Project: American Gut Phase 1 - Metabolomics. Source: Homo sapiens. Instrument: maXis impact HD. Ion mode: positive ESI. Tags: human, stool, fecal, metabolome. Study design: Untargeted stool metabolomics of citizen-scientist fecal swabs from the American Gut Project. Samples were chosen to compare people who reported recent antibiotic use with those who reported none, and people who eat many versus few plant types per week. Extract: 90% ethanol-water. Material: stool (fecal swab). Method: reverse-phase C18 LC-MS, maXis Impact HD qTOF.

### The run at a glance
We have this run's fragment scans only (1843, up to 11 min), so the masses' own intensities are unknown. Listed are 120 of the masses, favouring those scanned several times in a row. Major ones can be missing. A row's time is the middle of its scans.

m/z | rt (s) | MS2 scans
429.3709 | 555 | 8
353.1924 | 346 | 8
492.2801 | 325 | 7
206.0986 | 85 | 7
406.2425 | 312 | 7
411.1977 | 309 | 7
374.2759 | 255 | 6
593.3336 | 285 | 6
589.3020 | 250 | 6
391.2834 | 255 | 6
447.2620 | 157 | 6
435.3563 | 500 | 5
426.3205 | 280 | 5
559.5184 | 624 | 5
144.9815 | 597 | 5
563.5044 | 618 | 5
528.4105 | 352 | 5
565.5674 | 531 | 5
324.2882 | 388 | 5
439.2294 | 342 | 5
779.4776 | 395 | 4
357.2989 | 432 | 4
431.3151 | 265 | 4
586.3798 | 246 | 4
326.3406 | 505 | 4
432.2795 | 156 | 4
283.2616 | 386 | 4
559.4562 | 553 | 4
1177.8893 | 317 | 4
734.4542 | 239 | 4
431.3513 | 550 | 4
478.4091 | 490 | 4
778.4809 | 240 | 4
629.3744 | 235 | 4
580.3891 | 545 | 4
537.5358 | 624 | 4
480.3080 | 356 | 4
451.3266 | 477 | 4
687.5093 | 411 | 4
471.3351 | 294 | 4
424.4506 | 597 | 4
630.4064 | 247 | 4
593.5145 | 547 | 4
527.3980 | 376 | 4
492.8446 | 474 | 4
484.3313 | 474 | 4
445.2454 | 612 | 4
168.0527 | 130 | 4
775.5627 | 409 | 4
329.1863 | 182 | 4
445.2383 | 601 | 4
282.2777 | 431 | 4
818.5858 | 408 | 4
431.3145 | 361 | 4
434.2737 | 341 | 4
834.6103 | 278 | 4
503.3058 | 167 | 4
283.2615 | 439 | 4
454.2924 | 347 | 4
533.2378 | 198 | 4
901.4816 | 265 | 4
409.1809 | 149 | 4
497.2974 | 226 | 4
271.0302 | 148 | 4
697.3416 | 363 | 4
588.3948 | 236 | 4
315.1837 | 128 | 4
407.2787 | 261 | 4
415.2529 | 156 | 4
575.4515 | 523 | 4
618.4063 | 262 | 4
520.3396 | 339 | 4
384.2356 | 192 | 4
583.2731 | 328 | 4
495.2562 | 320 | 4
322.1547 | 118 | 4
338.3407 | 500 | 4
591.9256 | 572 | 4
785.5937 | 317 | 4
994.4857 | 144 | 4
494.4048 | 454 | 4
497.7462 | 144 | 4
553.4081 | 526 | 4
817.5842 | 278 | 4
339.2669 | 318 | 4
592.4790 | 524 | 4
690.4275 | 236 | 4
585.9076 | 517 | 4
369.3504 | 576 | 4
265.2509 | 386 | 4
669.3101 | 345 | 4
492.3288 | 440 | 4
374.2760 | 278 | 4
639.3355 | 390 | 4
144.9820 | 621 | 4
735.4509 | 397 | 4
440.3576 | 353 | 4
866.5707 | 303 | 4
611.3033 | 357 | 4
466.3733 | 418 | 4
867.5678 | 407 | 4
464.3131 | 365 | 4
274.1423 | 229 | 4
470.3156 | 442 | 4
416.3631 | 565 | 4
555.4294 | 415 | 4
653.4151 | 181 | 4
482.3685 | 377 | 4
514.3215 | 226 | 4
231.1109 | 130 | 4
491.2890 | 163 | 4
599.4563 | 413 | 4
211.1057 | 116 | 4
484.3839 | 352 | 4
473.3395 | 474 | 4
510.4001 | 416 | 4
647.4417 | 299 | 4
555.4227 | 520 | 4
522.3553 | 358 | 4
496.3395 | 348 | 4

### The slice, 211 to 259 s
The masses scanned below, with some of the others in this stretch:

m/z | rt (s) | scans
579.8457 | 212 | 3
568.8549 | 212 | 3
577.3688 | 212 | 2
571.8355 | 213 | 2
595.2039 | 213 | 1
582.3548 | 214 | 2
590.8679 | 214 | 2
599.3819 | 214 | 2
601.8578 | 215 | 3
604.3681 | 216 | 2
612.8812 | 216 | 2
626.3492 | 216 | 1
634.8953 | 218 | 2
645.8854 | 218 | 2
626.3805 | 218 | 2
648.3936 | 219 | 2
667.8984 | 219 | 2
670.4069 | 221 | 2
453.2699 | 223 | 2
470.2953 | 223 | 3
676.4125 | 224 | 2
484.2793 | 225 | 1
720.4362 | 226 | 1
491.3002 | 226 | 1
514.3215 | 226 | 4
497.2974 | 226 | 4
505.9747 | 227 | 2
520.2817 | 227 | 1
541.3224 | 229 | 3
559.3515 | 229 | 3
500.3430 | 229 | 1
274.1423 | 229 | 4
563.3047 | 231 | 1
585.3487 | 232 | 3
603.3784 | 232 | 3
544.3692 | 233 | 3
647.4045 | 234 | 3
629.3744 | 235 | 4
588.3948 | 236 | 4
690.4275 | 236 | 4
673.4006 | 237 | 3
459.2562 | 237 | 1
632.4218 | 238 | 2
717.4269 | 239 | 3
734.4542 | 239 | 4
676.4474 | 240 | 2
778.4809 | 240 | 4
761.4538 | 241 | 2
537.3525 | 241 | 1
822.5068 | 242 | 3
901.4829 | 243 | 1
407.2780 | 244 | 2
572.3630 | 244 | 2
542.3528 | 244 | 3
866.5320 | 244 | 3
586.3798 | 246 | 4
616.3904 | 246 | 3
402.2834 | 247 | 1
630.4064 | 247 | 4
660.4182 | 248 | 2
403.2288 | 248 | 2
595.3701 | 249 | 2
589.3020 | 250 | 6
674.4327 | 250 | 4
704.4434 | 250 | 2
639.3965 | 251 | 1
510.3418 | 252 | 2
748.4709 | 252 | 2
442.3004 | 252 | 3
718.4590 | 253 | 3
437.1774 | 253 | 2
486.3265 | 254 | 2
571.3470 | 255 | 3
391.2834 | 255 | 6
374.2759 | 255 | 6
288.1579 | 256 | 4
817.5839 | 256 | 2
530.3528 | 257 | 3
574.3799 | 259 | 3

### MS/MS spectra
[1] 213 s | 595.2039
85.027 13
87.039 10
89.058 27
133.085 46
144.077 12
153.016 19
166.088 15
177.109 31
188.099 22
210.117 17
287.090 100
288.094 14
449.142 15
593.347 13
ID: Ion formula C28H35O14+; adduct and structure open. (p = 0.91). Class: Flavonoids.
Annotated peaks: 449.142: C22H25O10+; 287.090: C16H15O5+; 177.109: C8H17O4+; 153.016: C7H5O4+; 89.058: C4H9O2+; 85.027: C4H5O2+

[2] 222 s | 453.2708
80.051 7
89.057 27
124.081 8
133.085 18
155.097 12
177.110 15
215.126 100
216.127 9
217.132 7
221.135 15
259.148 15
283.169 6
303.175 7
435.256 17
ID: Likely formula C21H40O10 ([M+H]+, ion C21H41O10+). (p = 0.80).
Annotated peaks: 435.256: C21H39O9+ (H2O lost); 303.175: C15H27O6+; 221.135: C10H21O5+; 215.126: C11H19O4+; 177.110: C8H17O4+
Possible structures for C21H40O10 [M+H]+ (probability): O=C(O)CCCCCCCC(=O)OCCOCCOCCOCCOCCOCCO (in silico) 20%; other 80%

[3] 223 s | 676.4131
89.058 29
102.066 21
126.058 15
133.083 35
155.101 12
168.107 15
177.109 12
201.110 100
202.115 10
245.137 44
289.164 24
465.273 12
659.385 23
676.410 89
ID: Mass differences fit NH3 to 659.385. By mass alone: 89.058 C4H9O2+. Commonly read as 89.058 (polyethylene glycol unit), though other structures fit. No formula scored well. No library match.

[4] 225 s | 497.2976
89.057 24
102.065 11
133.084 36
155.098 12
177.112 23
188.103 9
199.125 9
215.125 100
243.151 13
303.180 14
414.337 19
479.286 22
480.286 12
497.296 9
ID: Likely formula C23H44O11 ([M+H]+, ion C23H45O11+). A better scan would help confirm this. (p = 0.79).
Annotated peaks: 497.296: C23H45O11+ precursor; 479.286: C23H43O10+ (H2O lost); 303.180: C15H27O6+; 215.125: C11H19O4+; 177.112: C8H17O4+
Possible structures for C23H44O11 [M+H]+ (probability): O=C(O)CCCCCCCC(=O)OCCOCCOCCOCCOCCOCCOCCO (in silico) 12%; other 88%

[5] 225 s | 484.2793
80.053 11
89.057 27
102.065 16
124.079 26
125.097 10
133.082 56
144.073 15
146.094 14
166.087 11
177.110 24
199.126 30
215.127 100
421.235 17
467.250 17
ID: Tentatively [N-]=[N+]=NCCOCCOCCOCCOCCOCCOCCOCCOCCOCCO (C20H41N3O10, [M+H]+). A better scan would help confirm this. (p = 0.51).
Annotated peaks: 215.127: C11H19O4+; 166.087: C9H12NO2+; 146.094: C10H12N+; 125.097: C8H13O+; 102.065: C3H8N3O+
Possible structures for C20H41N3O10 [M+H]+ (probability): [N-]=[N+]=NCCOCCOCCOCCOCCOCCOCCOCCOCCOCCO 51%; other 49%

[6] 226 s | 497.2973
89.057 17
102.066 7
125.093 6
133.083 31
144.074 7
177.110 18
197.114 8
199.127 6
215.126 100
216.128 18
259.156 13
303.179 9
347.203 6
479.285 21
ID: Likely formula C23H44O11 ([M+H]+, ion C23H45O11+). A better scan would help confirm this. (p = 0.85).
Annotated peaks: 479.285: C23H43O10+ (H2O lost); 347.203: C17H31O7+; 303.179: C15H27O6+; 259.156: C13H23O5+; 215.126: C11H19O4+; 197.114: C11H17O3+; 177.110: C8H17O4+; 89.057: C4H9O2+
Possible structures for C23H44O11 [M+H]+ (probability): O=C(O)CCCCCCCC(=O)OCCOCCOCCOCCOCCOCCOCCO (in silico) 14%; other 86%

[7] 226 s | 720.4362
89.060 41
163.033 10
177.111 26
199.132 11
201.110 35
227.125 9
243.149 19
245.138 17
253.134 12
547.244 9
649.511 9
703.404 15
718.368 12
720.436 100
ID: Ion formula C32H66NO16+; adduct and structure open. A better scan would help confirm this. (p = 0.92).
Annotated peaks: 720.436: C32H66NO16+ precursor; 703.404: C32H63O16+ (NH3 lost); 245.138: C12H21O5+; 227.125: C12H19O4+; 201.110: C10H17O4+; 199.132: C11H19O3+; 177.111: C8H17O4+; 89.060: C4H9O2+

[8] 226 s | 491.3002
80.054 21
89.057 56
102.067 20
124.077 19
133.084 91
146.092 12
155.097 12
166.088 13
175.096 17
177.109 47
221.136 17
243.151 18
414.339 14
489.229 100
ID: Best ion formula, uncertain: C28H43O7+. Another ion of the same compound would help confirm this. Some main peaks are unassigned, so the spectrum may be mixed.

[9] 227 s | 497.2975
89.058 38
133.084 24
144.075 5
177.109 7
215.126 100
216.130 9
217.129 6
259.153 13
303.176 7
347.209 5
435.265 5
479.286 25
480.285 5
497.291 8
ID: Likely formula C23H44O11 ([M+H]+, ion C23H45O11+). A better scan would help confirm this. (p = 0.86).
Annotated peaks: 497.291: C23H45O11+ precursor; 479.286: C23H43O10+ (H2O lost); 347.209: C17H31O7+; 303.176: C15H27O6+; 259.153: C13H23O5+; 215.126: C11H19O4+; 89.058: C4H9O2+
Possible structures for C23H44O11 [M+H]+ (probability): O=C(O)CCCCCCCC(=O)OCCOCCOCCOCCOCCOCCOCCO (in silico) 14%; other 86%

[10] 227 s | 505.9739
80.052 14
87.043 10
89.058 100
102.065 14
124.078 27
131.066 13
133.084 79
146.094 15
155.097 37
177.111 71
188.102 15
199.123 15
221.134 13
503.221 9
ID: By mass alone: 89.058 C4H9O2+, 87.043 C4H7O2+. Commonly read as 89.058 (polyethylene glycol unit), though other structures fit. No formula scored well. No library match.

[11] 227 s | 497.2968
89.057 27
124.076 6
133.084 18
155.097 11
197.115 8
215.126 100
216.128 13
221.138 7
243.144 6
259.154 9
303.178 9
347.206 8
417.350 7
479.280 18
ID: Likely formula C23H44O11 ([M+H]+, ion C23H45O11+). A better scan would help confirm this. (p = 0.88).
Annotated peaks: 479.280: C23H43O10+ (H2O lost); 347.206: C17H31O7+; 303.178: C15H27O6+; 259.154: C13H23O5+; 221.138: C10H21O5+; 215.126: C11H19O4+; 197.115: C11H17O3+; 89.057: C4H9O2+
Possible structures for C23H44O11 [M+H]+ (probability): O=C(O)CCCCCCCC(=O)OCCOCCOCCOCCOCCOCCOCCO (in silico) 14%; other 86%

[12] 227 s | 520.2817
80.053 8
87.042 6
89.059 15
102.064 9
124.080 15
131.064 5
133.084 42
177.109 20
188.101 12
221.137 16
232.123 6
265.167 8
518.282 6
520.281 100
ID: By mass alone: 102.064 C3H8N3O+, 89.059 C4H9O2+, 87.042 C4H7O2+. Commonly read as 89.059 (polyethylene glycol unit), though other structures fit. No formula scored well. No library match.

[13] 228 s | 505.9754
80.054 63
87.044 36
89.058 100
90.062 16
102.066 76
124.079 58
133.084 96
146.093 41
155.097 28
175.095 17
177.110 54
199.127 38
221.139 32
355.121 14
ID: By mass alone: 89.058 C4H9O2+, 87.044 C4H7O2+. Commonly read as 89.058 (polyethylene glycol unit), though other structures fit. No formula scored well. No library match.

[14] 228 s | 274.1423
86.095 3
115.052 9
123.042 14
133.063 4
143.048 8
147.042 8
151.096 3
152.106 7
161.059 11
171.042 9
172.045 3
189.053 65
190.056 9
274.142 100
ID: Tentatively O=C(C=CC=Cc1ccc(O)c(O)c1)N1CCCCC1 (C16H19NO3, [M+H]+). (p = 0.65).
Annotated peaks: 274.142: C16H20NO3+ precursor; 189.053: C11H9O3+ (C5H11N lost); 171.042: C11H7O2+; 161.059: C10H9O2+; 152.106: C9H14NO+; 147.042: C9H7O2+; 143.048: C10H7O+; 133.063: C9H9O+; 123.042: C7H7O2+; 115.052: C9H7+; 86.095: C5H12N+
Possible structures for C16H19NO3 [M+H]+ (probability): O=C(C=CC=Cc1ccc(O)c(O)c1)N1CCCCC1 65%; O=C(C=CC=Cc1cccc(O)c1O)N1CCCCC1 (in silico) 3%; other 32%

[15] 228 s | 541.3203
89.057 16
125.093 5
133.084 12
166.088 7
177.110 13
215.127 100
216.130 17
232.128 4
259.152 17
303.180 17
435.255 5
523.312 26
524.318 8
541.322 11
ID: Likely formula C25H48O12 ([M+H]+, ion C25H49O12+). (p = 0.94).
Annotated peaks: 541.322: C25H49O12+ precursor; 523.312: C25H47O11+ (H2O lost); 435.255: C21H39O9+; 303.180: C15H27O6+; 259.152: C13H23O5+; 215.127: C11H19O4+; 177.110: C8H17O4+; 89.057: C4H9O2+
Possible structures for C25H48O12 [M+H]+ (probability): O=C(O)CCCCCCCC(=O)OCCOCCOCCOCCOCCOCCOCCOCCO (in silico) 19%; other 81%

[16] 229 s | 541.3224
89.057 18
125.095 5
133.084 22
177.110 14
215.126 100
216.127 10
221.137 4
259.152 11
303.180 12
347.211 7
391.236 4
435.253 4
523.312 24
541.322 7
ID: Best ion formula, uncertain: C25H49O12+. (p = 0.71).
Annotated peaks: 541.322: C25H49O12+ precursor; 523.312: C25H47O11+ (H2O lost); 435.253: C21H39O9+; 303.180: C15H27O6+; 259.152: C13H23O5+; 221.137: C10H21O5+; 215.126: C11H19O4+; 177.110: C8H17O4+; 125.095: C8H13O+
Possible structures for C25H48O12 [M+H]+ (probability): O=C(O)CCCCCCCC(=O)OCCOCCOCCOCCOCCOCCOCCOCCO (in silico) 17%; other 83%

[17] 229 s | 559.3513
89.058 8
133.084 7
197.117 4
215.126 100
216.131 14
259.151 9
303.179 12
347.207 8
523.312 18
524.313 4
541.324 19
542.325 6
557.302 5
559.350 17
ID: By mass alone: 89.058 C4H9O2+. Candidate ion formulas, none certain: C28H51N2O9+ 0.13. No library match.

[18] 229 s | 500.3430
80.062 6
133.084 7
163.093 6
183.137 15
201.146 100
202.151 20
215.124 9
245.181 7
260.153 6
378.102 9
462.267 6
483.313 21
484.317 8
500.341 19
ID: Mass differences fit NH3 to 483.313. No formula scored well. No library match.

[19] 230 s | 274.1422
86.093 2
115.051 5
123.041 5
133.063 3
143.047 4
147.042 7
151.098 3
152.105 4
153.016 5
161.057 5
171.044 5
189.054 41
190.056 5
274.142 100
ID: Tentatively O=C(C=CC=Cc1ccc(O)c(O)c1)N1CCCCC1 (C16H19NO3, [M+H]+). (p = 0.64).
Annotated peaks: 274.142: C16H20NO3+ precursor; 189.054: C11H9O3+ (C5H11N lost); 171.044: C11H7O2+; 161.057: C10H9O2+; 152.105: C9H14NO+; 147.042: C9H7O2+; 143.047: C10H7O+; 133.063: C9H9O+
Possible structures for C16H19NO3 [M+H]+ (probability): O=C(C=CC=Cc1ccc(O)c(O)c1)N1CCCCC1 64%; O=C(C=CC=Cc1cccc(O)c1O)N1CCCCC1 (in silico) 3%; other 33%

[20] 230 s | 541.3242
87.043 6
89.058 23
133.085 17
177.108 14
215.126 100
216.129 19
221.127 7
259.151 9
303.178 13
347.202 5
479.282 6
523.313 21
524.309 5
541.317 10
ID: Best ion formula, uncertain: C25H49O12+. (p = 0.71).
Annotated peaks: 541.317: C25H49O12+ precursor; 523.313: C25H47O11+ (H2O lost); 479.282: C23H43O10+ (C2H6O2 lost); 347.202: C17H31O7+; 303.178: C15H27O6+; 259.151: C13H23O5+; 215.126: C11H19O4+; 89.058: C4H9O2+; 87.043: C4H7O2+
Possible structures for C25H48O12 [M+H]+ (probability): O=C(O)CCCCCCCC(=O)OCCOCCOCCOCCOCCOCCOCCOCCO (in silico) 17%; other 83%

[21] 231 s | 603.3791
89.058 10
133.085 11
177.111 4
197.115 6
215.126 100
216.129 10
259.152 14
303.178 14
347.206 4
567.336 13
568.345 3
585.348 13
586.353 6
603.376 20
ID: By mass alone: 89.058 C4H9O2+. Candidate ion formulas, none certain: C37H51N2O5+ 0.23; C30H55N2O10+ 0.10. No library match.

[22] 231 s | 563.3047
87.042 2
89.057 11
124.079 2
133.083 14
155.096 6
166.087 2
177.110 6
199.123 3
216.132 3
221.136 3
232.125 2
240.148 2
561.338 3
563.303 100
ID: Comes out with scan 15, and the two masses fit one molecule, C25H48O12, as [M+H]+ there and [M+Na]+ here. The ion is then C25H48NaO12+.

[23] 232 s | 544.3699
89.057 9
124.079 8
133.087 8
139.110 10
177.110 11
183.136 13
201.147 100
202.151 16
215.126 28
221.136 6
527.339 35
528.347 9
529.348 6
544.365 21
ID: Mass differences fit NH3 to 527.339. By mass alone: 89.057 C4H9O2+. No formula scored well. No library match.

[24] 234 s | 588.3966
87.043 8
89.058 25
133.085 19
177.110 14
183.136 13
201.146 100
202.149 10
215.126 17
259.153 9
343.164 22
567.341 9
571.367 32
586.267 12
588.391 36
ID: Best ion formula, uncertain: C27H58NO12+. (p = 0.60).
Annotated peaks: 588.391: C27H58NO12+ precursor; 571.367: C27H55O12+ (NH3 lost); 259.153: C13H23O5+; 215.126: C11H19O4+; 201.146: C11H21O3+; 183.136: C11H19O2+; 177.110: C8H17O4+; 89.058: C4H9O2+; 87.043: C4H7O2+

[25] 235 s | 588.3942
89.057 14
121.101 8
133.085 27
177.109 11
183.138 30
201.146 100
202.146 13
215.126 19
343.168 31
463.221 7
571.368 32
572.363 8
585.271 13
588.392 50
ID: Best ion formula, uncertain: C27H58NO12+. (p = 0.55).
Annotated peaks: 588.392: C27H58NO12+ precursor; 572.363: C26H54NO12+ (CH4 lost); 571.368: C27H55O12+ (NH3 lost); 215.126: C11H19O4+; 201.146: C11H21O3+; 183.138: C11H19O2+; 177.109: C8H17O4+; 121.101: C9H13+

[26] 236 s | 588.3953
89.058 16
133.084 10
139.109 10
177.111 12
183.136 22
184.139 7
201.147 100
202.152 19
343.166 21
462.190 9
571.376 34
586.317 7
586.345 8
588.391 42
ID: Best ion formula, uncertain: C27H58NO12+. (p = 0.78).
Annotated peaks: 588.391: C27H58NO12+ precursor; 201.147: C11H21O3+; 183.136: C11H19O2+; 177.111: C8H17O4+; 139.109: C9H15O+; 89.058: C4H9O2+

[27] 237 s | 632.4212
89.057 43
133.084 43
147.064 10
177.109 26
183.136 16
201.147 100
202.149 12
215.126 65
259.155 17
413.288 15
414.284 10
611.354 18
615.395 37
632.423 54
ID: Best ion formula, uncertain: C29H62NO13+. A better scan would help confirm this. (p = 0.74).
Annotated peaks: 632.423: C29H62NO13+ precursor; 615.395: C29H59O13+ (NH3 lost); 259.155: C13H23O5+; 215.126: C11H19O4+; 201.147: C11H21O3+; 183.136: C11H19O2+; 147.064: C6H11O4+

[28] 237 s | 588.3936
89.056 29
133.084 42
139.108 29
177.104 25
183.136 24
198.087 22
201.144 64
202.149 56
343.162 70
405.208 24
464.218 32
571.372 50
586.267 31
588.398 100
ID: Best ion formula, uncertain: C27H58NO12+. A better scan would help confirm this. Some main peaks are unassigned, so the spectrum may be mixed.

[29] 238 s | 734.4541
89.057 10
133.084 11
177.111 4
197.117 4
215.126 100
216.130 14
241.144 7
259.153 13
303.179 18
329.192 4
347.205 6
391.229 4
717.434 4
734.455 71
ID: Likely formula C33H64O16 ([M+NH4]+, ion C33H68NO16+). (p = 0.84).
Annotated peaks: 734.455: C33H68NO16+ precursor; 347.205: C17H31O7+; 329.192: C17H29O6+; 303.179: C15H27O6+; 259.153: C13H23O5+; 241.144: C13H21O4+; 215.126: C11H19O4+; 197.117: C11H17O3+; 177.111: C8H17O4+

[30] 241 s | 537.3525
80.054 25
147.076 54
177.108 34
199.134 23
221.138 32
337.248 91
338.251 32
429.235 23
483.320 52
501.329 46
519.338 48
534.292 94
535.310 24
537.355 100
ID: Best ion formula, uncertain: C29H49N2O7+. (p = 0.57). Class: Steroids and steroid derivatives.
Annotated peaks: 537.355: C29H49N2O7+ precursor; 519.338: C29H47N2O6+ (H2O lost); 501.329: C29H45N2O5+ (2 H2O lost); 483.320: C29H43N2O4+ (3 H2O lost); 337.248: C19H33N2O3+; 147.076: C5H11N2O3+
Possible structures for C29H48N2O7 [M+H]+ (probability): Gln-CA, CC(CCC(=O)NC(CCC(N)=O)C(=O)O)C1CCC2C3C(O)CC4CC(O)CCC4(C)C3CC(O)C12C 10%; other 90%

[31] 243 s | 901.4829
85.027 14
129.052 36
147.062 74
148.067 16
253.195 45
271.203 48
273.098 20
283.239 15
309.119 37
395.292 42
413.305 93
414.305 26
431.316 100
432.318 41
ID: [M+H]+ of C45H72O18; a weak lead is CC1OC(OC2C(OC3CCC4(C)C(=CCC5C4CCC4(C)C5CC5OC6(CCC(CO)CO6)C(C)C54)C3)OC(CO)C(O)C2OC2OC(CO)C(O)C(O)C2O)C(O)C(O)C1O or something close to it. (p = 0.52). Class: Steroids and steroid derivatives.
Annotated peaks: 431.316: C27H43O4+; 413.305: C27H41O3+; 395.292: C27H39O2+; 309.119: C12H21O9+; 283.239: C21H31+; 273.098: C12H17O7+; 271.203: C19H27O+; 253.195: C19H25+; 129.052: C6H9O3+; 85.027: C4H5O2+

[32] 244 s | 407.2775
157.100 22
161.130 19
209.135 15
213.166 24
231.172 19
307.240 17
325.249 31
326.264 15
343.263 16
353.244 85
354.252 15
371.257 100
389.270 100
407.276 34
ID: Ion formula C24H39O5+; adduct and structure open. (p = 1.00). Class: Steroids and steroid derivatives.
Annotated peaks: 407.276: C24H39O5+ precursor; 389.270: C24H37O4+ (H2O lost); 371.257: C24H35O3+ (2 H2O lost); 353.244: C24H33O2+ (3 H2O lost); 343.263: C23H35O2+ (CH2O2 + H2O lost); 325.249: C23H33O+; 307.240: C23H31+; 231.172: C16H23O+; 209.135: C9H21O5+; 161.130: C12H17+; 157.100: C12H13+

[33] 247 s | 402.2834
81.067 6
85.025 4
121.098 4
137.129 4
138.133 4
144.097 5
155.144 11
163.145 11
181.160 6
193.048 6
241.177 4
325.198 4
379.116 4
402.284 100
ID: By mass alone: 155.144 C10H19O+. No formula scored well. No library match.

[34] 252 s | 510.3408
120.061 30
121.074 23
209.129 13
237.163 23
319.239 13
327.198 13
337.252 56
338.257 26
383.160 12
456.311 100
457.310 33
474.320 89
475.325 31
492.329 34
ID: Ion formula C28H48NO7+; adduct and structure open. (p = 0.95). Class: Steroids and steroid derivatives.
Annotated peaks: 492.329: C28H46NO6+ (H2O lost); 474.320: C28H44NO5+ (2 H2O lost); 457.310: C25H45O7+ (C3H3N lost); 456.311: C28H42NO4+ (3 H2O lost); 237.163: C18H21+

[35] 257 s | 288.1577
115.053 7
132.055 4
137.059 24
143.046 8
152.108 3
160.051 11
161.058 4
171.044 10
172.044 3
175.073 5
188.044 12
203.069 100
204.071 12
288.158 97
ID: Ion formula C17H22NO3+; adduct and structure open. (p = 1.00). Class: Phenols.
Annotated peaks: 288.158: C17H22NO3+ precursor; 203.069: C12H11O3+ (C5H11N lost); 175.073: C11H11O2+; 171.044: C11H7O2+; 137.059: C8H9O2+; 115.053: C9H7+

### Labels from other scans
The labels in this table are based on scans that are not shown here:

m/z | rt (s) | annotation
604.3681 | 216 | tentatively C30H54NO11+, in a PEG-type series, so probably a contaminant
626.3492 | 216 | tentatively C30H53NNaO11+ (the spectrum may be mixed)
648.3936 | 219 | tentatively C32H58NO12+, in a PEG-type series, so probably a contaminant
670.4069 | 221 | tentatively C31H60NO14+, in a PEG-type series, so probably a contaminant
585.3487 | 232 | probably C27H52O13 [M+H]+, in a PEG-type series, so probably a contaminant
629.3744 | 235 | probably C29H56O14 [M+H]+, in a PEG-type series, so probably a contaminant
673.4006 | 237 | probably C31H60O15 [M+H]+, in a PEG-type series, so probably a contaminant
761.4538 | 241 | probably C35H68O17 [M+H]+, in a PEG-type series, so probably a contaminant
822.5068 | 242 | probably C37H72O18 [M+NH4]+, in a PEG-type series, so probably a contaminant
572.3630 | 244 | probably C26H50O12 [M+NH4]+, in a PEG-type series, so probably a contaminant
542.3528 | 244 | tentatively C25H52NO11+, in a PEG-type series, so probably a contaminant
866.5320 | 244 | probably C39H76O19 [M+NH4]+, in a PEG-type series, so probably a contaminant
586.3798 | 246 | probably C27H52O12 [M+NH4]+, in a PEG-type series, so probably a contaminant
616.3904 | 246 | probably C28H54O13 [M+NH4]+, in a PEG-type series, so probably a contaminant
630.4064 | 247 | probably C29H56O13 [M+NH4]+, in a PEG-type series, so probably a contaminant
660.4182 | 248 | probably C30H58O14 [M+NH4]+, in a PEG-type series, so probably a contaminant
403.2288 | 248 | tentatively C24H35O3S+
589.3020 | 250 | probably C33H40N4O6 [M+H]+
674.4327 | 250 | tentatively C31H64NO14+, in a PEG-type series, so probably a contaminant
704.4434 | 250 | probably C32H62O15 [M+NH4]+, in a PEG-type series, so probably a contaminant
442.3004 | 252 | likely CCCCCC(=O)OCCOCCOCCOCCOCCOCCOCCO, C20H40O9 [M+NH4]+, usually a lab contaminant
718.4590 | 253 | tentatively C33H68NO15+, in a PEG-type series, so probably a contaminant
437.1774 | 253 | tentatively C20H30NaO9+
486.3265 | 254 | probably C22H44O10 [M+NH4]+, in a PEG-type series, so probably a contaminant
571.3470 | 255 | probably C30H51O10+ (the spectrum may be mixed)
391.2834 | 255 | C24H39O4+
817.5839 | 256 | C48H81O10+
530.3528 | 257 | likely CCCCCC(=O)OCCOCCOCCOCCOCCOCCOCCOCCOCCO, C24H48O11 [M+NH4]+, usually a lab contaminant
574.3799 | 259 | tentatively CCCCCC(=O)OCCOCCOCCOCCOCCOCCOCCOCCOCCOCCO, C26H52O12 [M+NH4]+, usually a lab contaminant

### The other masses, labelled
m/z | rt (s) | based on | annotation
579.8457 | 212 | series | likely a PEG-type polymer or detergent, one of a series 44.026 Da apart in neutral mass
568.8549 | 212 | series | likely a PEG-type polymer or detergent, one of a series 44.026 Da apart in neutral mass
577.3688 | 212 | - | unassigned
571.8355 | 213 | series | likely a PEG-type polymer or detergent, one of a series 44.026 Da apart in neutral mass
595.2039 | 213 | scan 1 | C28H35O14+
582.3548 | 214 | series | likely a PEG-type polymer or detergent, one of a series 44.026 Da apart in neutral mass
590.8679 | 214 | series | likely a PEG-type polymer or detergent, one of a series 44.026 Da apart in neutral mass
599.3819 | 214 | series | likely a PEG-type polymer or detergent, one of a series 44.026 Da apart in neutral mass
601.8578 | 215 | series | likely a PEG-type polymer or detergent, one of a series 44.026 Da apart in neutral mass
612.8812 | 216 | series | likely a PEG-type polymer or detergent, one of a series 44.026 Da apart in neutral mass
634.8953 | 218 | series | likely a PEG-type polymer or detergent, one of a series 44.026 Da apart in neutral mass
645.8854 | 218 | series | likely a PEG-type polymer or detergent, one of a series 44.026 Da apart in neutral mass
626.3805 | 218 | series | likely a PEG-type polymer or detergent, one of a series 44.026 Da apart in neutral mass
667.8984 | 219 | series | likely a PEG-type polymer or detergent, one of a series 44.026 Da apart in neutral mass
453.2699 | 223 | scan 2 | probably C21H40O10 [M+H]+, in a PEG-type series, so probably a contaminant
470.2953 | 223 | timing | probably [M+NH4]+ of the molecule that gives 453.2699 (C21H40O10), in a PEG-type series, so probably a contaminant
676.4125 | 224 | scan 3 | unassigned
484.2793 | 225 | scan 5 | tentatively [N-]=[N+]=NCCOCCOCCOCCOCCOCCOCCOCCOCCOCCO, C20H41N3O10 [M+H]+, usually a lab contaminant
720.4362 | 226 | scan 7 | probably C32H66NO16+
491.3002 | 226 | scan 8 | tentatively C28H43O7+ (the spectrum may be mixed)
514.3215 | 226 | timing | probably [M+NH4]+ of the molecule that gives 497.2974 (C23H44O11), in a PEG-type series, so probably a contaminant
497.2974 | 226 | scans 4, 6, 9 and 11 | probably C23H44O11 [M+H]+, in a PEG-type series, so probably a contaminant
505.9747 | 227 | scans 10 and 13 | unassigned
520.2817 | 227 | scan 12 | unassigned
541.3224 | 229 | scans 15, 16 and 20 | probably C25H48O12 [M+H]+, in a PEG-type series, so probably a contaminant
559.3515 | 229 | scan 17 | unassigned
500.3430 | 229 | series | likely a PEG-type polymer or detergent, one of a series 44.026 Da apart in neutral mass
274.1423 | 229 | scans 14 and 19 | tentatively O=C(C=CC=Cc1ccc(O)c(O)c1)N1CCCCC1, C16H19NO3 [M+H]+
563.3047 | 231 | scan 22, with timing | probably [M+Na]+ of the molecule that gives 541.3224 (C25H48O12), in a PEG-type series, so probably a contaminant
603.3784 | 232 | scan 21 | unassigned
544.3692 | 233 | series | likely a PEG-type polymer or detergent, one of a series 44.026 Da apart in neutral mass
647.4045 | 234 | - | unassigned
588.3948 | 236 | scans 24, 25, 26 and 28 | tentatively C27H58NO12+, in a PEG-type series, so probably a contaminant
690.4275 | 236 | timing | probably [M+NH4]+ of the molecule that gives 673.4006 (C31H60O15), in a PEG-type series, so probably a contaminant
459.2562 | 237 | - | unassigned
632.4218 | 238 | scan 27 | tentatively C29H62NO13+, in a PEG-type series, so probably a contaminant
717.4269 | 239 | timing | probably [M+H]+ of the molecule that gives 734.4542 (C33H64O16), in a PEG-type series, so probably a contaminant
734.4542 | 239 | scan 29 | probably C33H64O16 [M+NH4]+, in a PEG-type series, so probably a contaminant
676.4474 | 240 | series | likely a PEG-type polymer or detergent, one of a series 44.026 Da apart in neutral mass
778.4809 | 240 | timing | probably [M+NH4]+ of the molecule that gives 761.4538 (C35H68O17), in a PEG-type series, so probably a contaminant
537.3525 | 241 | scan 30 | tentatively C29H49N2O7+
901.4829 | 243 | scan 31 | tentatively CC1OC(OC2C(OC3CCC4(C)C(=CCC5C4CCC4(C)C5CC5OC6(CCC(CO)CO6)C(C)C54)C3)OC(CO)C(O)C2OC2OC(CO)C(O)C(O)C2O)C(O)C(O)C1O or an isomer, C45H72O18 [M+H]+
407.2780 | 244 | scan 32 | C24H39O5+
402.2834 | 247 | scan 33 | unassigned
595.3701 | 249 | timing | probably [M+H-H2O]+ of the molecule that gives 630.4064 (C29H56O13), in a PEG-type series, so probably a contaminant
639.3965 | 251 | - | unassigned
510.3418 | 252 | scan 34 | C28H48NO7+
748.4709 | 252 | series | likely a PEG-type polymer or detergent, one of a series 44.026 Da apart in neutral mass
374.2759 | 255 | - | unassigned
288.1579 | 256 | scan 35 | C17H22NO3+

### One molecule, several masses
- At 223 s, 2 masses probably come from one molecule, C21H40O10, in a PEG-type series, so probably a contaminant: 453.2699 [M+H]+ and 470.2953 [M+NH4]+.
- At 226 s, 2 masses probably come from one molecule, C23H44O11, in a PEG-type series, so probably a contaminant: 497.2974 [M+H]+ and 514.3215 [M+NH4]+.
- At 229 s, 2 masses probably come from one molecule, C25H48O12, in a PEG-type series, so probably a contaminant: 541.3224 [M+H]+ and 563.3047 [M+Na]+.
- At 237 s, 2 masses probably come from one molecule, C31H60O15, in a PEG-type series, so probably a contaminant: 673.4006 [M+H]+ and 690.4275 [M+NH4]+.
- At 239 s, 2 masses probably come from one molecule, C33H64O16, in a PEG-type series, so probably a contaminant: 734.4542 [M+NH4]+ and 717.4269 [M+H]+.
- At 241 s, 2 masses probably come from one molecule, C35H68O17, in a PEG-type series, so probably a contaminant: 761.4538 [M+H]+ and 778.4809 [M+NH4]+.
- At 247 s, 2 masses probably come from one molecule, C29H56O13, in a PEG-type series, so probably a contaminant: 630.4064 [M+NH4]+ and 595.3701 [M+H-H2O]+.